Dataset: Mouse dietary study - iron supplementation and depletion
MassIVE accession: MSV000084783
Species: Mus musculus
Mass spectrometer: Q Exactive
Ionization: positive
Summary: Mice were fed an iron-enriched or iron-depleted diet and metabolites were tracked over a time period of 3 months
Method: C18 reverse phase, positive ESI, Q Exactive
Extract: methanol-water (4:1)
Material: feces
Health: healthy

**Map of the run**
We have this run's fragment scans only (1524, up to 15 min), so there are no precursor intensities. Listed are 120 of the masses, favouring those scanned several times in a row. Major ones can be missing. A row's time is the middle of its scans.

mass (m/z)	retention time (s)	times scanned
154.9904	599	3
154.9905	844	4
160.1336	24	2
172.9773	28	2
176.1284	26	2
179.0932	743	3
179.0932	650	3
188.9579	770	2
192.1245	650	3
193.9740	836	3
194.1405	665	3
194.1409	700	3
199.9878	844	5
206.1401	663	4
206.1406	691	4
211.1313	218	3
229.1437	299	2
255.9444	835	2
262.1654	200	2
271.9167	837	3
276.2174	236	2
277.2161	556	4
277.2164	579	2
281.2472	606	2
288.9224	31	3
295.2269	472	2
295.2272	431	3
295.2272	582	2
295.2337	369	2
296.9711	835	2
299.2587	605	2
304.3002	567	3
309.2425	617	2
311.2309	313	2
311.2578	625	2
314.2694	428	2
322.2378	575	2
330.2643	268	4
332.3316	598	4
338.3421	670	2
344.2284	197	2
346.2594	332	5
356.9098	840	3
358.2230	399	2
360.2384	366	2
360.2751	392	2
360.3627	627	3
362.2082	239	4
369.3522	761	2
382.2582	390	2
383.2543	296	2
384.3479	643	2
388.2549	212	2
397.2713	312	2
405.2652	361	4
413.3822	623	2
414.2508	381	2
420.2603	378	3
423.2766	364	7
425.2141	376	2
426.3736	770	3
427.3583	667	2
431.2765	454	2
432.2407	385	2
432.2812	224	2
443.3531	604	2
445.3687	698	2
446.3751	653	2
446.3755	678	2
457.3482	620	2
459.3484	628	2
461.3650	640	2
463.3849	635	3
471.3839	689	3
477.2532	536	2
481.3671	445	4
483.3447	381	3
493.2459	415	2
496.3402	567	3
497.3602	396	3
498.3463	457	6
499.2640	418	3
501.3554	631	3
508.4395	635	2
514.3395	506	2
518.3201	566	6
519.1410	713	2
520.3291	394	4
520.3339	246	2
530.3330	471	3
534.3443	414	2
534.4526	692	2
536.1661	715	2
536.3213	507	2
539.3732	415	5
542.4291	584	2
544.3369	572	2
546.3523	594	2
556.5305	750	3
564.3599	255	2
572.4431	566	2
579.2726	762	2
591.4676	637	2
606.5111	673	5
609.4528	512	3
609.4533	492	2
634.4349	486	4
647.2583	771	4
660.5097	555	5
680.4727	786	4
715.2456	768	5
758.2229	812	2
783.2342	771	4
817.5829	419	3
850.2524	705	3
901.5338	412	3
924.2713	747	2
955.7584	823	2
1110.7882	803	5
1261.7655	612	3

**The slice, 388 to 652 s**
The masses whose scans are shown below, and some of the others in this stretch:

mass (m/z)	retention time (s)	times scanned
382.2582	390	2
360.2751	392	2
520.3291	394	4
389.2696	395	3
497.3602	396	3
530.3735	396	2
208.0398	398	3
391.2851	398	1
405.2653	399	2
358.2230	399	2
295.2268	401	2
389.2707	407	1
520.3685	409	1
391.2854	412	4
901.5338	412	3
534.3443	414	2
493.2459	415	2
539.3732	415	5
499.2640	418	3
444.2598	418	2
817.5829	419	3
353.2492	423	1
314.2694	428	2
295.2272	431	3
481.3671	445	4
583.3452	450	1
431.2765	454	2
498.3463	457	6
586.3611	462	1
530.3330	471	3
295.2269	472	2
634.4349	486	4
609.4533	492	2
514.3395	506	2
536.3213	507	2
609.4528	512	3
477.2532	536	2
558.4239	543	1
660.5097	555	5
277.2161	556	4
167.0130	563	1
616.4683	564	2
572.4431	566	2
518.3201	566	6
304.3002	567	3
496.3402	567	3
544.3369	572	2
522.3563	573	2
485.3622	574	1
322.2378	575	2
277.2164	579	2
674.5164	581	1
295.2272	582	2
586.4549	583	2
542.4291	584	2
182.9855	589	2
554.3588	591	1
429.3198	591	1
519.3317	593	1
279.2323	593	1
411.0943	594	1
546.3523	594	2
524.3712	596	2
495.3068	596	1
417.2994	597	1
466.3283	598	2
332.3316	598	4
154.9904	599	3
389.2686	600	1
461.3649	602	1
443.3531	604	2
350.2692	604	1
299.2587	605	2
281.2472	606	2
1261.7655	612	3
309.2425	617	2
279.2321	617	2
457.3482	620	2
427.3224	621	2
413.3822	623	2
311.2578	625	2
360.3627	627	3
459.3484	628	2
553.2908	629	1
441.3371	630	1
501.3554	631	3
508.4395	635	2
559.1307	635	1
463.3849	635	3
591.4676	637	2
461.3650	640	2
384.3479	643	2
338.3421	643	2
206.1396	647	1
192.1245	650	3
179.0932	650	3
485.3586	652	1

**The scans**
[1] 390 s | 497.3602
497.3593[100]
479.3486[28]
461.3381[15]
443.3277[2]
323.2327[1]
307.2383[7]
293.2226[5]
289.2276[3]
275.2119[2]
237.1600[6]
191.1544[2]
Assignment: C27H49N2O6+; most likely C27H48N2O6 as [M+H]+. No structure assigned.
Assigned peaks: 191.1544: C12H19N2+ | 237.1600: C13H21N2O2+ | 275.2119: C17H27N2O+ | 289.2276: C18H29N2O+ | 293.2226: C17H29N2O2+ | 307.2383: C18H31N2O2+ loss of C9H18O4 | 443.3277: C27H43N2O3+ loss of 3 H2O | 461.3381: C27H45N2O4+ loss of 2 H2O | 479.3486: C27H47N2O5+ loss of H2O | 497.3593: C27H49N2O6+ (precursor)

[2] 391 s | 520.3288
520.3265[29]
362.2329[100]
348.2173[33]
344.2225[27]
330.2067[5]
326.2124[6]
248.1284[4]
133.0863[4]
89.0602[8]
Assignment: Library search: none. Tentative formulas, best first: C29H46NO7+ 0.58. Under C29H46NO7+: fragment formulas: 362.2329 C21H32NO4+, 348.2173 C20H30NO4+, 344.2225 C21H30NO3+, 330.2067 C20H28NO3+, 326.2124 C21H28NO2+, 248.1284 C14H18NO3+.

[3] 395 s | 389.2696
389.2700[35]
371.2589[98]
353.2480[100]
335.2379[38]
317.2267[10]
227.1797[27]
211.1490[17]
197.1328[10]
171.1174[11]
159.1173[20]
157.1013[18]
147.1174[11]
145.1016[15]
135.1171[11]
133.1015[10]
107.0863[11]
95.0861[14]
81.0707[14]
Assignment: Ion formula C24H37O4+; adduct and structure open. Likely class: Steroids and steroid derivatives. A better scan would help confirm this.
Assigned peaks: 81.0707: C6H9+ | 95.0861: C7H11+ | 107.0863: C8H11+ | 133.1015: C10H13+ | 135.1171: C10H15+ | 145.1016: C11H13+ | 147.1174: C11H15+ | 157.1013: C12H13+ | 159.1173: C12H15+ | 171.1174: C13H15+ | 197.1328: C15H17+ loss of C9H20O4 | 211.1490: C16H19+ loss of C8H18O4 | 227.1797: C17H23+ loss of C7H14O4 | 317.2267: C24H29+ | 335.2379: C24H31O+ loss of 3 H2O | 353.2480: C24H33O2+ loss of 2 H2O | 371.2589: C24H35O3+ loss of H2O | 389.2700: C24H37O4+ (precursor)

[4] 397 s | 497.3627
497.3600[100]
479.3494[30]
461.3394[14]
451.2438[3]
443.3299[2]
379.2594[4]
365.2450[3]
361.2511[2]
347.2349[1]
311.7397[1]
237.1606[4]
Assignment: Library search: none. Tentative formulas, best first: C25H54O7P+ 0.23.

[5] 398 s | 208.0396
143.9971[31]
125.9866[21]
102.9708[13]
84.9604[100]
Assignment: Probably not a sample metabolite as such: calcium adduct ion, CaC7H10N3O2+.

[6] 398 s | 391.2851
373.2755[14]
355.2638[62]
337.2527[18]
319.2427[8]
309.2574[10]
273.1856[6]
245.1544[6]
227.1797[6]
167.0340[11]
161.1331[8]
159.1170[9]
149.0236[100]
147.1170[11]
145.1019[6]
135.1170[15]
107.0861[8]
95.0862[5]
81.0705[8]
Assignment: Likely 12-Ketolithocholic acid, CC(CCC(=O)O)C1CCC2C3CCC4CC(O)CCC4(C)C3CC(=O)C12C or a close isomer (C24H38O4, [M+H]+). Likely class: Steroids and steroid derivatives.
Assigned peaks: 81.0705: C6H9+ | 95.0862: C7H11+ | 107.0861: C8H11+ | 135.1170: C10H15+ | 145.1019: C11H13+ | 147.1170: C11H15+ | 149.0236: C8H5O3+ | 159.1170: C12H15+ | 161.1331: C12H17+ | 167.0340: C8H7O4+ | 227.1797: C17H23+ loss of C7H16O4 | 245.1544: C16H21O2+ loss of C8H18O2 | 273.1856: C18H25O2+ loss of C6H14O2 | 319.2427: C24H31+ | 337.2527: C24H33O+ loss of 3 H2O | 355.2638: C24H35O2+ loss of 2 H2O | 373.2755: C24H37O3+ loss of H2O
Possible structures for C24H38O4 [M+H]+ (probability): 12-Ketolithocholic acid, CC(CCC(=O)O)C1CCC2C3CCC4CC(O)CCC4(C)C3CC(=O)C12C 29% | 3beta-Hydroxy-11-oxo-5beta-cholan-24-oic Acid, CC(CCC(=O)O)C1CCC2C3CCC4CC(O)CCC4(C)C3C(=O)CC12C 12% | 3alpha,7beta-Dihydroxy-5beta-chol-22-en-24-oic Acid, CC(C=CC(=O)O)C1CCC2C3C(O)CC4CC(O)CCC4(C)C3CCC12C 6% | 7beta-Hydroxy-12-oxo-5beta-cholan-24-oic Acid, CC(CCC(=O)O)C1CCC2C3C(O)CC4CCCCC4(C)C3CC(=O)C12C 5% | other 48%

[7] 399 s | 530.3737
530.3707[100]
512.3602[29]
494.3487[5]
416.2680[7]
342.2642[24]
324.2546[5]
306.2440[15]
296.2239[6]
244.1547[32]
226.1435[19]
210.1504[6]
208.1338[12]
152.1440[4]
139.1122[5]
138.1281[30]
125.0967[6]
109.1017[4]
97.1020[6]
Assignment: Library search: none. No formula scored well. Small ions: 152.1440 C10H18N+, 139.1122 C9H15O+, 138.1281 C9H16N+, 125.0967 C8H13O+, 109.1017 C8H13+, 97.1020 C7H13+.

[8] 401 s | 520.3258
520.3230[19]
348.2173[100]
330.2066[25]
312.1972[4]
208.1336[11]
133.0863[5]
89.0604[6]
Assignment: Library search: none. Tentative formulas, best first: C29H46NO7+ 0.26. Small ions: 133.0863 C6H13O3+, 89.0604 C4H9O2+.

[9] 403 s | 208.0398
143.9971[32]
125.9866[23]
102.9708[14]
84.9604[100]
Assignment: Probably not a sample metabolite as such: calcium adduct ion, CaC7H10N3O2+.

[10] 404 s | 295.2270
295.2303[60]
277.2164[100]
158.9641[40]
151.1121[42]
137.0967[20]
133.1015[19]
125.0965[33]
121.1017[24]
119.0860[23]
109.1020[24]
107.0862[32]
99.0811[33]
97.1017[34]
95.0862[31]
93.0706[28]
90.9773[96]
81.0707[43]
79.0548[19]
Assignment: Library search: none. No formula scored well. Neutral losses: H2O to 277.2164. Small ions: 137.0967 C9H13O+, 133.1015 C10H13+, 125.0965 C8H13O+, 121.1017 C9H13+, 119.0860 C9H11+, 109.1020 C8H13+, 107.0862 C8H11+, 99.0811 C6H11O+, 97.1017 C7H13+, 95.0862 C7H11+, 93.0706 C7H9+, 81.0707 C6H9+, 79.0548 C6H7+.

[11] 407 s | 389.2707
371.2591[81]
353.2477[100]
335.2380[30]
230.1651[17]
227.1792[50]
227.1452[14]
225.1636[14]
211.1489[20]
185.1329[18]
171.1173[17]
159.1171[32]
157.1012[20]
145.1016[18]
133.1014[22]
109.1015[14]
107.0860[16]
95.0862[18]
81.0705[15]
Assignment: C24H37O4+; most likely C24H40O6 as [M+H-2H2O]+. No structure assigned. Likely class: Steroids and steroid derivatives.
Assigned peaks: 81.0705: C6H9+ | 95.0862: C7H11+ | 107.0860: C8H11+ | 109.1015: C8H13+ | 133.1014: C10H13+ | 145.1016: C11H13+ | 157.1012: C12H13+ | 159.1171: C12H15+ | 171.1173: C13H15+ | 185.1329: C14H17+ | 211.1489: C16H19+ loss of C8H18O4 | 335.2380: C24H31O+ loss of 3 H2O | 353.2477: C24H33O2+ loss of 2 H2O | 371.2591: C24H35O3+ loss of H2O
Possible structures (probability): 3beta,7alpha,12alpha-Trihydroxychol-5-en-24-oic Acid, CC(CCC(=O)O)C1CCC2C3C(O)C=C4CC(O)CCC4(C)C3CC(O)C12C as [M+H-H2O]+ 11% | CC(CCC(=O)O)C1CCC2C3C(O)C(O)C4CC(O)CCC4(C)C3CC(O)C12C as [M+H-2H2O]+ 5% | CC(CCC(=O)O)C1CCC2C3C(=O)C(O)C4CC(O)CCC4(C)C3CCC12C as [M+H-H2O]+ 4% | other 80%

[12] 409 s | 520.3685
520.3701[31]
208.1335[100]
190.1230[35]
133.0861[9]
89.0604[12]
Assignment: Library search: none. Tentative formulas, best first: C27H54NO6S+ 0.53. Under C27H54NO6S+: assigned product ions: 208.1335 C12H18NO2+, 190.1230 C12H16NO+.

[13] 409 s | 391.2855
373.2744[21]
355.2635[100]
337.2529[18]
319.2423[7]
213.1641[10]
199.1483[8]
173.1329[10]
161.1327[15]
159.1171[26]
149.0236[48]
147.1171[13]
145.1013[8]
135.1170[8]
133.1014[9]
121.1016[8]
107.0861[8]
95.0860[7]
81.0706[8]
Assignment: Likely 12-Ketolithocholic acid, CC(CCC(=O)O)C1CCC2C3CCC4CC(O)CCC4(C)C3CC(=O)C12C or a close isomer (C24H38O4, [M+H]+). Likely class: Steroids and steroid derivatives.
Assigned peaks: 81.0706: C6H9+ | 95.0860: C7H11+ | 107.0861: C8H11+ | 121.1016: C9H13+ | 133.1014: C10H13+ | 135.1170: C10H15+ | 145.1013: C11H13+ | 147.1171: C11H15+ | 149.0236: C8H5O3+ | 159.1171: C12H15+ | 161.1327: C12H17+ | 173.1329: C13H17+ | 199.1483: C15H19+ loss of C9H20O4 | 213.1641: C16H21+ loss of C8H18O4 | 319.2423: C24H31+ | 337.2529: C24H33O+ loss of 3 H2O | 355.2635: C24H35O2+ loss of 2 H2O | 373.2744: C24H37O3+ loss of H2O
Possible structures for C24H38O4 [M+H]+ (probability): 12-Ketolithocholic acid, CC(CCC(=O)O)C1CCC2C3CCC4CC(O)CCC4(C)C3CC(=O)C12C 28% | 3beta-Hydroxy-11-oxo-5beta-cholan-24-oic Acid, CC(CCC(=O)O)C1CCC2C3CCC4CC(O)CCC4(C)C3C(=O)CC12C 12% | 3alpha,7beta-Dihydroxy-5beta-chol-22-en-24-oic Acid, CC(C=CC(=O)O)C1CCC2C3C(O)CC4CC(O)CCC4(C)C3CCC12C 6% | 7beta-Hydroxy-12-oxo-5beta-cholan-24-oic Acid, CC(CCC(=O)O)C1CCC2C3C(O)CC4CCCCC4(C)C3CC(=O)C12C 5% | other 49%

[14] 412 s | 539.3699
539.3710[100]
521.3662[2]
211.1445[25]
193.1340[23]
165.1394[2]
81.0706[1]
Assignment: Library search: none. Tentative formulas, best first: C29H51N2O7+ 0.62. Under C29H51N2O7+: fragment formulas: 211.1445 C11H19N2O2+, 193.1340 C11H17N2O+, 165.1394 C10H17N2+, 81.0706 C6H9+.

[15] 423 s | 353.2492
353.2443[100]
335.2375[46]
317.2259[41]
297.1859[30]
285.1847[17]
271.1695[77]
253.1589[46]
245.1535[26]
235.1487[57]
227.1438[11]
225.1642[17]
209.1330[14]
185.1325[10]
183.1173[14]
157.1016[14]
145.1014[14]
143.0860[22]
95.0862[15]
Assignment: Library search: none. Tentative formulas, best first: C24H33O2+ 0.84. Under C24H33O2+: fragment formulas: 335.2375 C24H31O+, 297.1859 C20H25O2+, 271.1695 C18H23O2+, 253.1589 C18H21O+, 235.1487 C18H19+, 227.1438 C16H19O+, 225.1642 C17H21+, 209.1330 C16H17+, 185.1325 C14H17+, 183.1173 C14H15+, 157.1016 C12H13+, 145.1014 C11H13+, 143.0860 C11H11+, 95.0862 C7H11+.

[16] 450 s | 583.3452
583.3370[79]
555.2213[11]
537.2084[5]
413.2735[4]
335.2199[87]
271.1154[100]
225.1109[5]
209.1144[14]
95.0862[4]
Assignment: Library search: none. No formula scored well.

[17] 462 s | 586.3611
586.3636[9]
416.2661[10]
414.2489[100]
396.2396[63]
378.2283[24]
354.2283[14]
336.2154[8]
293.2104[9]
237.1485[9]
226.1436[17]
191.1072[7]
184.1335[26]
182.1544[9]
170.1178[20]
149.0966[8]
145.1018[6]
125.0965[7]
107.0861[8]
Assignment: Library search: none. No formula scored well. Small ions: 149.0966 C10H13O+, 145.1018 C11H13+, 125.0965 C8H13O+, 107.0861 C8H11+.

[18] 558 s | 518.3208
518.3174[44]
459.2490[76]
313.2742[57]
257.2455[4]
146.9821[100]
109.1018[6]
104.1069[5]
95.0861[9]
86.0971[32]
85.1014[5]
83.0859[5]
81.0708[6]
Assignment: A weak lead: LPC 16:0, C24H50NO7P, [M+Na]+.
Assigned peaks: 81.0708: C6H9+ | 83.0859: C6H11+ | 85.1014: C6H13+ | 86.0971: C5H12N+ | 95.0861: C7H11+ | 104.1069: C5H14NO+ | 109.1018: C8H13+ | 146.9821: C2H5NaO4P+ | 313.2742: C19H37O3+ | 459.2490: C21H41NaO7P+ loss of C3H9N

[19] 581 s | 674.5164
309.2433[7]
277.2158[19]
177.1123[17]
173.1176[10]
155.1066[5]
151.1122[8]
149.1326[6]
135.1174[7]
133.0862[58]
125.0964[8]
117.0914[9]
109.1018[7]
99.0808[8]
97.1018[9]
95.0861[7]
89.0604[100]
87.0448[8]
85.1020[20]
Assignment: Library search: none. No formula scored well. Small ions: 151.1122 C10H15O+, 149.1326 C11H17+, 135.1174 C10H15+, 117.0914 C6H13O2+, 109.1018 C8H13+, 99.0808 C6H11O+, 97.1018 C7H13+, 95.0861 C7H11+, 89.0604 C4H9O2+, 87.0448 C4H7O2+, 85.1020 C6H13+.

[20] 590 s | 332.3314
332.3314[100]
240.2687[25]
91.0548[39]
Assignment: Benzyl-dimethyl-tetradecylammonium, CCCCCCCCCCCCCC[N+](C)(C)Cc1ccccc1 or a close isomer (C23H42N, [M]+). Likely class: Benzene and substituted derivatives.
Assigned peaks: 91.0548: C7H7+ | 240.2687: C16H34N+ loss of C7H8 | 332.3314: C23H42N+ (precursor)

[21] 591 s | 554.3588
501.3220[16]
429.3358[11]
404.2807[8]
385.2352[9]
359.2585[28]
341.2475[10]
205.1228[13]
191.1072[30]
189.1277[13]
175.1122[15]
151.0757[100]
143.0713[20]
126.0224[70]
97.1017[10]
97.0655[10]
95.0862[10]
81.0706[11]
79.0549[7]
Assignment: Tentative composition C28H54NNaO6P+. This ion alone may not settle the call.
Assigned peaks: 79.0549: C6H7+ | 81.0706: C6H9+ | 95.0862: C7H11+ | 97.0655: C6H9O+ | 97.1017: C7H13+ | 143.0713: C7H11O3+ | 151.0757: C9H11O2+ | 175.1122: C12H15O+ | 189.1277: C13H17O+ | 191.1072: C12H15O2+ | 205.1228: C13H17O2+ | 359.2585: C21H36NaO3+ loss of C7H18NO3P | 429.3358: C26H46NaO3+ loss of C2H8NO3P

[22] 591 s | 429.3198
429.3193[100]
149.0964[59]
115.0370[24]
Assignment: C22H46NaO6+; most likely C22H46O6 as [M+Na]+. No structure assigned.
Assigned peaks: 115.0370: C3H8NaO3+ | 149.0964: C10H13O+ | 429.3193: C22H46NaO6+ (precursor)

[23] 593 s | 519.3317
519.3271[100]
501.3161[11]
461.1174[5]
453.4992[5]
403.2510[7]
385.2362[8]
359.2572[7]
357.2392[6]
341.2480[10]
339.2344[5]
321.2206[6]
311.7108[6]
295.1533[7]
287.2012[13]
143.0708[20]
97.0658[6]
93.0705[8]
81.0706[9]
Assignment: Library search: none. No formula scored well. Small ions: 143.0708 C7H11O3+, 97.0658 C6H9O+, 93.0705 C7H9+, 81.0706 C6H9+.

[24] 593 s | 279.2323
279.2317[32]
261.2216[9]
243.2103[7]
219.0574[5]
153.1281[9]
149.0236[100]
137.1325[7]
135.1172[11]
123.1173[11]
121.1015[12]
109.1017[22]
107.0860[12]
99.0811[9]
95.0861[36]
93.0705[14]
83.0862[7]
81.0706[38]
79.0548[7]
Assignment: Ion formula C18H31O2+; adduct and structure open. Likely class: Fatty Acyls. Possibly formed in the source.
Assigned peaks: 79.0548: C6H7+ | 81.0706: C6H9+ loss of C12H22O2 | 83.0862: C6H11+ loss of C12H20O2 | 93.0705: C7H9+ loss of C11H22O2 | 95.0861: C7H11+ loss of C11H20O2 | 99.0811: C6H11O+ loss of C12H20O | 107.0860: C8H11+ loss of C10H20O2 | 109.1017: C8H13+ loss of C10H18O2 | 121.1015: C9H13+ loss of C9H18O2 | 123.1173: C9H15+ loss of C9H16O2 | 135.1172: C10H15+ loss of C8H16O2 | 137.1325: C10H17+ loss of C8H14O2 | 153.1281: C10H17O+ loss of C8H14O | 261.2216: C18H29O+ loss of H2O | 279.2317: C18H31O2+ (precursor)

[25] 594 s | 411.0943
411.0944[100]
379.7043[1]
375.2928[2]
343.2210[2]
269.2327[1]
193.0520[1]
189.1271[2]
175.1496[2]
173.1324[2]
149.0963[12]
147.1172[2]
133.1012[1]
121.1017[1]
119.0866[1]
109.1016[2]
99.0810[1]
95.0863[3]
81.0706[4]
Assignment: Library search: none. Tentative formulas, best first: C19H15N4O7+ 0.09. Small ions: 147.1172 C11H15+, 133.1012 C10H13+, 121.1017 C9H13+, 119.0866 C9H11+, 109.1016 C8H13+, 99.0810 C6H11O+, 95.0863 C7H11+, 81.0706 C6H9+.

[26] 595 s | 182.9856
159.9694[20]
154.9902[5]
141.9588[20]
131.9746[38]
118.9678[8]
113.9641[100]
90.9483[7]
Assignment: Likely inorganic or metal-containing ion.

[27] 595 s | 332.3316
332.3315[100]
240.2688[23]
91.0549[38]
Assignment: Benzyl-dimethyl-tetradecylammonium, CCCCCCCCCCCCCC[N+](C)(C)Cc1ccccc1 or a close isomer (C23H42N, [M]+). Likely class: Benzene and substituted derivatives.
Assigned peaks: 91.0549: C7H7+ | 240.2688: C16H34N+ loss of C7H8 | 332.3315: C23H42N+ (precursor)

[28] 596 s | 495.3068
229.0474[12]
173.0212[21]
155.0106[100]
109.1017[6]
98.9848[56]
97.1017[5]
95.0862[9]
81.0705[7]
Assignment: C24H48O8P+; most likely C24H47O8P as [M+H]+. No structure assigned. Likely class: Glycerophospholipids.
Assigned peaks: 81.0705: C6H9+ | 95.0862: C7H11+ | 97.1017: C7H13+ | 98.9848: H4O4P+ | 109.1017: C8H13+ | 155.0106: C3H8O5P+ | 173.0212: C3H10O6P+ | 229.0474: C6H14O7P+

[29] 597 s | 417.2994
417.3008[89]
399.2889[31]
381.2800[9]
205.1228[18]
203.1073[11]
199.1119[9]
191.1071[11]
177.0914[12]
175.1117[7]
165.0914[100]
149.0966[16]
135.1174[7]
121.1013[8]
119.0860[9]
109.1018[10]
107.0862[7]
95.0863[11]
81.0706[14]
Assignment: C26H41O4+; most likely C26H40O4 as [M+H]+. No structure assigned. Likely class: Prenol lipids.
Assigned peaks: 81.0706: C6H9+ | 95.0863: C7H11+ | 107.0862: C8H11+ | 109.1018: C8H13+ | 119.0860: C9H11+ | 121.1013: C9H13+ | 135.1174: C10H15+ | 149.0966: C10H13O+ | 165.0914: C10H13O2+ | 175.1117: C12H15O+ | 177.0914: C11H13O2+ | 191.1071: C12H15O2+ | 199.1119: C14H15O+ | 203.1073: C13H15O2+ | 205.1228: C13H17O2+ | 381.2800: C26H37O2+ loss of 2 H2O | 417.3008: C26H41O4+ (precursor)
Possible structures for C26H40O4 [M+H]+ (probability): CC(=CCCCCC(C)C(=O)O)CCCC1(C)CCc2c(C)c(O)c(C)c(C)c2O1 8% | CC(=CCCC(C)CCCC1(C)CCc2c(C)c(O)c(C)c(C)c2O1)CCC(=O)O (in silico) 5% | other 87%

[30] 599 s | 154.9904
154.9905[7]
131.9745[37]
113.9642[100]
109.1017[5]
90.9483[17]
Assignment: Probably not a sample metabolite as such: iron adduct ion, FeC4H7N2O+.

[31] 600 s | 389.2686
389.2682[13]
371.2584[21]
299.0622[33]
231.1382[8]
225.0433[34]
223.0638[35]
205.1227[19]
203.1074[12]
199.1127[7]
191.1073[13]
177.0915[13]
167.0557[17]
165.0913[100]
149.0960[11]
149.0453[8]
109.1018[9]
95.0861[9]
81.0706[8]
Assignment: C24H37O4+; most likely C24H36O4 as [M+H]+. No structure assigned.
Assigned peaks: 81.0706: C6H9+ | 95.0861: C7H11+ | 109.1018: C8H13+ | 149.0960: C10H13O+ | 165.0913: C10H13O2+ | 177.0915: C11H13O2+ | 191.1073: C12H15O2+ loss of C12H22O2 | 199.1127: C14H15O+ loss of C10H22O3 | 203.1074: C13H15O2+ loss of C11H22O2 | 205.1227: C13H17O2+ loss of C11H20O2 | 231.1382: C15H19O2+ loss of C9H18O2 | 371.2584: C24H35O3+ loss of H2O | 389.2682: C24H37O4+ (precursor)

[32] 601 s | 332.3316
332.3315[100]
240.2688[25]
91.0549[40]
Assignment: Benzyl-dimethyl-tetradecylammonium, CCCCCCCCCCCCCC[N+](C)(C)Cc1ccccc1 or a close isomer (C23H42N, [M]+). Likely class: Benzene and substituted derivatives.
Assigned peaks: 91.0549: C7H7+ | 240.2688: C16H34N+ loss of C7H8 | 332.3315: C23H42N+ (precursor)

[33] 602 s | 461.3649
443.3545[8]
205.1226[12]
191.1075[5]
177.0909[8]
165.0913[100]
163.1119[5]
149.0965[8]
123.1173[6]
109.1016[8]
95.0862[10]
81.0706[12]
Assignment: [M+H]+ of C29H48O4; a weak lead is 13'-carboxy-alpha-tocopherol, Cc1c(C)c2c(c(C)c1O)CCC(C)(CCCC(C)CCCC(C)CCCC(C)C(=O)O)O2 or something close to it. Likely class: Prenol lipids.
Assigned peaks: 81.0706: C6H9+ | 95.0862: C7H11+ | 109.1016: C8H13+ | 123.1173: C9H15+ | 149.0965: C10H13O+ | 163.1119: C11H15O+ | 165.0913: C10H13O2+ | 177.0909: C11H13O2+ | 191.1075: C12H15O2+ | 205.1226: C13H17O2+ | 443.3545: C29H47O3+ loss of H2O

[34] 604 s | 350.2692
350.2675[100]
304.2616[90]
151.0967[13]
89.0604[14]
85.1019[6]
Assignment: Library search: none. No formula scored well. Small ions: 89.0604 C4H9O2+, 85.1019 C6H13+.

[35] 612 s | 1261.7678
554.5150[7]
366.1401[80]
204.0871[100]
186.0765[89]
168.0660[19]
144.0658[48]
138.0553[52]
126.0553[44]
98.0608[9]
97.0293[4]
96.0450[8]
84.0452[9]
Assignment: Tentative composition C60H113N2O25+. This ion alone may not settle the call.
Assigned peaks: 84.0452: C4H6NO+ | 96.0450: C5H6NO+ | 97.0293: C5H5O2+ | 98.0608: C5H8NO+ | 126.0553: C6H8NO2+ | 138.0553: C7H8NO2+ | 144.0658: C6H10NO3+ | 168.0660: C8H10NO3+ | 186.0765: C8H12NO4+ | 204.0871: C8H14NO5+ | 366.1401: C14H24NO10+

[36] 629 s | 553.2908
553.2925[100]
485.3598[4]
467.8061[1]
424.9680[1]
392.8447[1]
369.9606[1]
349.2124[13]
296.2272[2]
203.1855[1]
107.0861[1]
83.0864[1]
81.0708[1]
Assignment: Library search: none. No formula scored well. Small ions: 107.0861 C8H11+, 83.0864 C6H11+, 81.0708 C6H9+.

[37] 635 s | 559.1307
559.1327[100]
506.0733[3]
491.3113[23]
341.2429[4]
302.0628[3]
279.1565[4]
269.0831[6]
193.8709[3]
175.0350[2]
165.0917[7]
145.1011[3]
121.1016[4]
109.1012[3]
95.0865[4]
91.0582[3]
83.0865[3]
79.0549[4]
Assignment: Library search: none. No formula scored well. Small ions: 145.1011 C11H13+, 121.1016 C9H13+, 109.1012 C8H13+, 95.0865 C7H11+, 83.0865 C6H11+, 79.0549 C6H7+.

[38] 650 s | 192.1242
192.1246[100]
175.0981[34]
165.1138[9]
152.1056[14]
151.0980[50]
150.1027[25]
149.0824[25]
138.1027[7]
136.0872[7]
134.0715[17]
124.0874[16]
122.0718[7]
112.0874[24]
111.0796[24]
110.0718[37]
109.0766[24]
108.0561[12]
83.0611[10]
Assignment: Tentative composition C9H14N5+.
Assigned peaks: 83.0611: C4H7N2+ loss of C5H7N3 | 108.0561: C5H6N3+ loss of C4H8N2 | 109.0766: C6H9N2+ loss of C3H5N3 | 110.0718: C5H8N3+ loss of C4H6N2 | 112.0874: C5H10N3+ loss of C4H4N2 | 122.0718: C6H8N3+ loss of C3H6N2 | 124.0874: C6H10N3+ loss of C3H4N2 | 134.0715: C7H8N3+ loss of C2H6N2 | 136.0872: C7H10N3+ loss of C2H4N2 | 138.1027: C7H12N3+ loss of C2H2N2 | 149.0824: C7H9N4+ loss of C2H5N | 150.1027: C8H12N3+ loss of CH2N2 | 151.0980: C7H11N4+ loss of C2H3N | 152.1056: C7H12N4+• | 165.1138: C8H13N4+ loss of HCN | 175.0981: C9H11N4+ loss of NH3 | 192.1246: C9H14N5+ (precursor)

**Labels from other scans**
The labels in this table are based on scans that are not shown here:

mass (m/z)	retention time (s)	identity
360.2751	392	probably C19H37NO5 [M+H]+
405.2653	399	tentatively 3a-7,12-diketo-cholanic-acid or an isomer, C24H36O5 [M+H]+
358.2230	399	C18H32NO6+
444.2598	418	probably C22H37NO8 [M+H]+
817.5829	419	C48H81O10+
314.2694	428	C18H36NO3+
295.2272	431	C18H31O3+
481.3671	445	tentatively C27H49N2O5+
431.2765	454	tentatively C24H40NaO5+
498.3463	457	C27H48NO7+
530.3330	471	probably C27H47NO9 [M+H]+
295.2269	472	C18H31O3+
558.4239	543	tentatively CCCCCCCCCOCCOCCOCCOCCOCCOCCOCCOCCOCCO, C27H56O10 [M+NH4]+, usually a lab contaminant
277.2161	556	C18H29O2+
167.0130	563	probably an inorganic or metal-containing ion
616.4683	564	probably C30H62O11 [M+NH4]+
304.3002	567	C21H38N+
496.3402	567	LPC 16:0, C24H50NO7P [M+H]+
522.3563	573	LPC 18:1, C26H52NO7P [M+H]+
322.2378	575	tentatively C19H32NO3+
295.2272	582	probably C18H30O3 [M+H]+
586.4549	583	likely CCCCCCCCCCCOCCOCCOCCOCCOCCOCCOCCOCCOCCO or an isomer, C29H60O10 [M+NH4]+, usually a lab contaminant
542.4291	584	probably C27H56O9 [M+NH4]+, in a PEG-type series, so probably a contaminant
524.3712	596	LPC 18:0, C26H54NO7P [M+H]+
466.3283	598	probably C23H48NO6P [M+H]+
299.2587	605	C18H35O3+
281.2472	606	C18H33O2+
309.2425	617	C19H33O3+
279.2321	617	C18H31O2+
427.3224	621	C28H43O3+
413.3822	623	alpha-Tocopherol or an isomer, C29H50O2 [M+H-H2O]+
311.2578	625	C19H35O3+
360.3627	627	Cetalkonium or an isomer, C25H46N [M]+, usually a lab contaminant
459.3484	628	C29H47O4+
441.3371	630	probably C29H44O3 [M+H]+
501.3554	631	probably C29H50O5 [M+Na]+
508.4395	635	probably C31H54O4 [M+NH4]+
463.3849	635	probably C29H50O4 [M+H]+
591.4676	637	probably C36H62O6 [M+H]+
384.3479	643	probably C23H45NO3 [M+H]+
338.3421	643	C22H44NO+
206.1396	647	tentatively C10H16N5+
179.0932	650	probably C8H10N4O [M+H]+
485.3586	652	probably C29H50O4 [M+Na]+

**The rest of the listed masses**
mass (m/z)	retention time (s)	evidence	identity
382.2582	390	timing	probably [M+Na]+ of the molecule that gives 360.2751 (C19H37NO5)
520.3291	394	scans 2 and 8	no label
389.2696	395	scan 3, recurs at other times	probably C24H37O4+ (perhaps background, or a peak's tail)
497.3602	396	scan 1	probably C27H48N2O6 [M+H]+
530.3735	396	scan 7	no label
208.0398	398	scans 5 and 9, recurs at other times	probably a calcium adduct ion (perhaps background, or a peak's tail)
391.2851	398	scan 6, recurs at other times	likely 12-Ketolithocholic acid or an isomer, C24H38O4 [M+H]+ (perhaps background, or a peak's tail)
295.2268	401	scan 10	no label
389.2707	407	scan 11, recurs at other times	probably C24H40O6 [M+H-2H2O]+ (perhaps background, or a peak's tail)
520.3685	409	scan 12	no label
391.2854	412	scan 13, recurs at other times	likely 12-Ketolithocholic acid or an isomer, C24H38O4 [M+H]+ (perhaps background, or a peak's tail)
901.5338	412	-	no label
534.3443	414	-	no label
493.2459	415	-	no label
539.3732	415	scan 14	no label
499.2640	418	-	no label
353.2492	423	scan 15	no label
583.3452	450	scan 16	no label
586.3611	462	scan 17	no label
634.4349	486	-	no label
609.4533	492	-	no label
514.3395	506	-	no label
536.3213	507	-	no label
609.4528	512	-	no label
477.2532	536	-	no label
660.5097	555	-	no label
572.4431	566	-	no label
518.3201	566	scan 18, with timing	probably [M+Na]+ of the molecule that gives 496.3402 (LPC 16:0)
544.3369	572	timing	probably [M+Na]+ of the molecule that gives 522.3563 (LPC 18:1)
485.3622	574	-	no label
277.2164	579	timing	probably [M+H-H2O]+ of the molecule that gives 295.2272 (C18H30O3)
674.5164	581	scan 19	no label
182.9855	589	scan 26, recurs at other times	probably an inorganic or metal-containing ion (perhaps background, or a peak's tail)
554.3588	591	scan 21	tentatively C28H54NNaO6P+
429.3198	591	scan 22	probably C22H46O6 [M+Na]+
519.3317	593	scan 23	no label
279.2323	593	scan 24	C18H31O2+
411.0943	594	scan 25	no label
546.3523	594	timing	probably [M+Na]+ of the molecule that gives 524.3712 (LPC 18:0)
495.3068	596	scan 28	probably C24H47O8P [M+H]+
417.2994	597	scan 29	probably C26H40O4 [M+H]+
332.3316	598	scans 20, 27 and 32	Benzyl-dimethyl-tetradecylammonium or an isomer, C23H42N [M]+, usually a lab contaminant
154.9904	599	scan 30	probably an iron adduct ion
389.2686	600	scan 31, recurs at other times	probably C24H36O4 [M+H]+ (perhaps background, or a peak's tail)
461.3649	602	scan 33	tentatively 13'-carboxy-alpha-tocopherol or an isomer, C29H48O4 [M+H]+
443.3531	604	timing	probably [M+H-H2O]+ of the molecule that gives 461.3649 (tentatively 13'-carboxy-alpha-tocopherol or an isomer)
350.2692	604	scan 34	no label
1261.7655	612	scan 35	tentatively C60H113N2O25+
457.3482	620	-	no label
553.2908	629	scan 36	no label
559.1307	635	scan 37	no label
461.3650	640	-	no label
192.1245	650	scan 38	tentatively C9H14N5+

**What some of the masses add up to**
- At 392 s, 2 masses probably come from one molecule, C19H37NO5: 360.2751 [M+H]+ and 382.2582 [M+Na]+.
- At 567 s, 2 masses probably come from one molecule, LPC 16:0 (C24H50NO7P): 496.3402 [M+H]+ and 518.3201 [M+Na]+.
- At 573 s, 2 masses probably come from one molecule, LPC 18:1 (C26H52NO7P): 522.3563 [M+H]+ and 544.3369 [M+Na]+.
- At 582 s, 2 masses probably come from one molecule, C18H30O3: 295.2272 [M+H]+ and 277.2164 [M+H-H2O]+.
- At 596 s, 2 masses probably come from one molecule, LPC 18:0 (C26H54NO7P): 524.3712 [M+H]+ and 546.3523 [M+Na]+.
- At 602 s, 2 masses probably come from one molecule, tentatively 13'-carboxy-alpha-tocopherol or an isomer (C29H48O4): 461.3649 [M+H]+ and 443.3531 [M+H-H2O]+.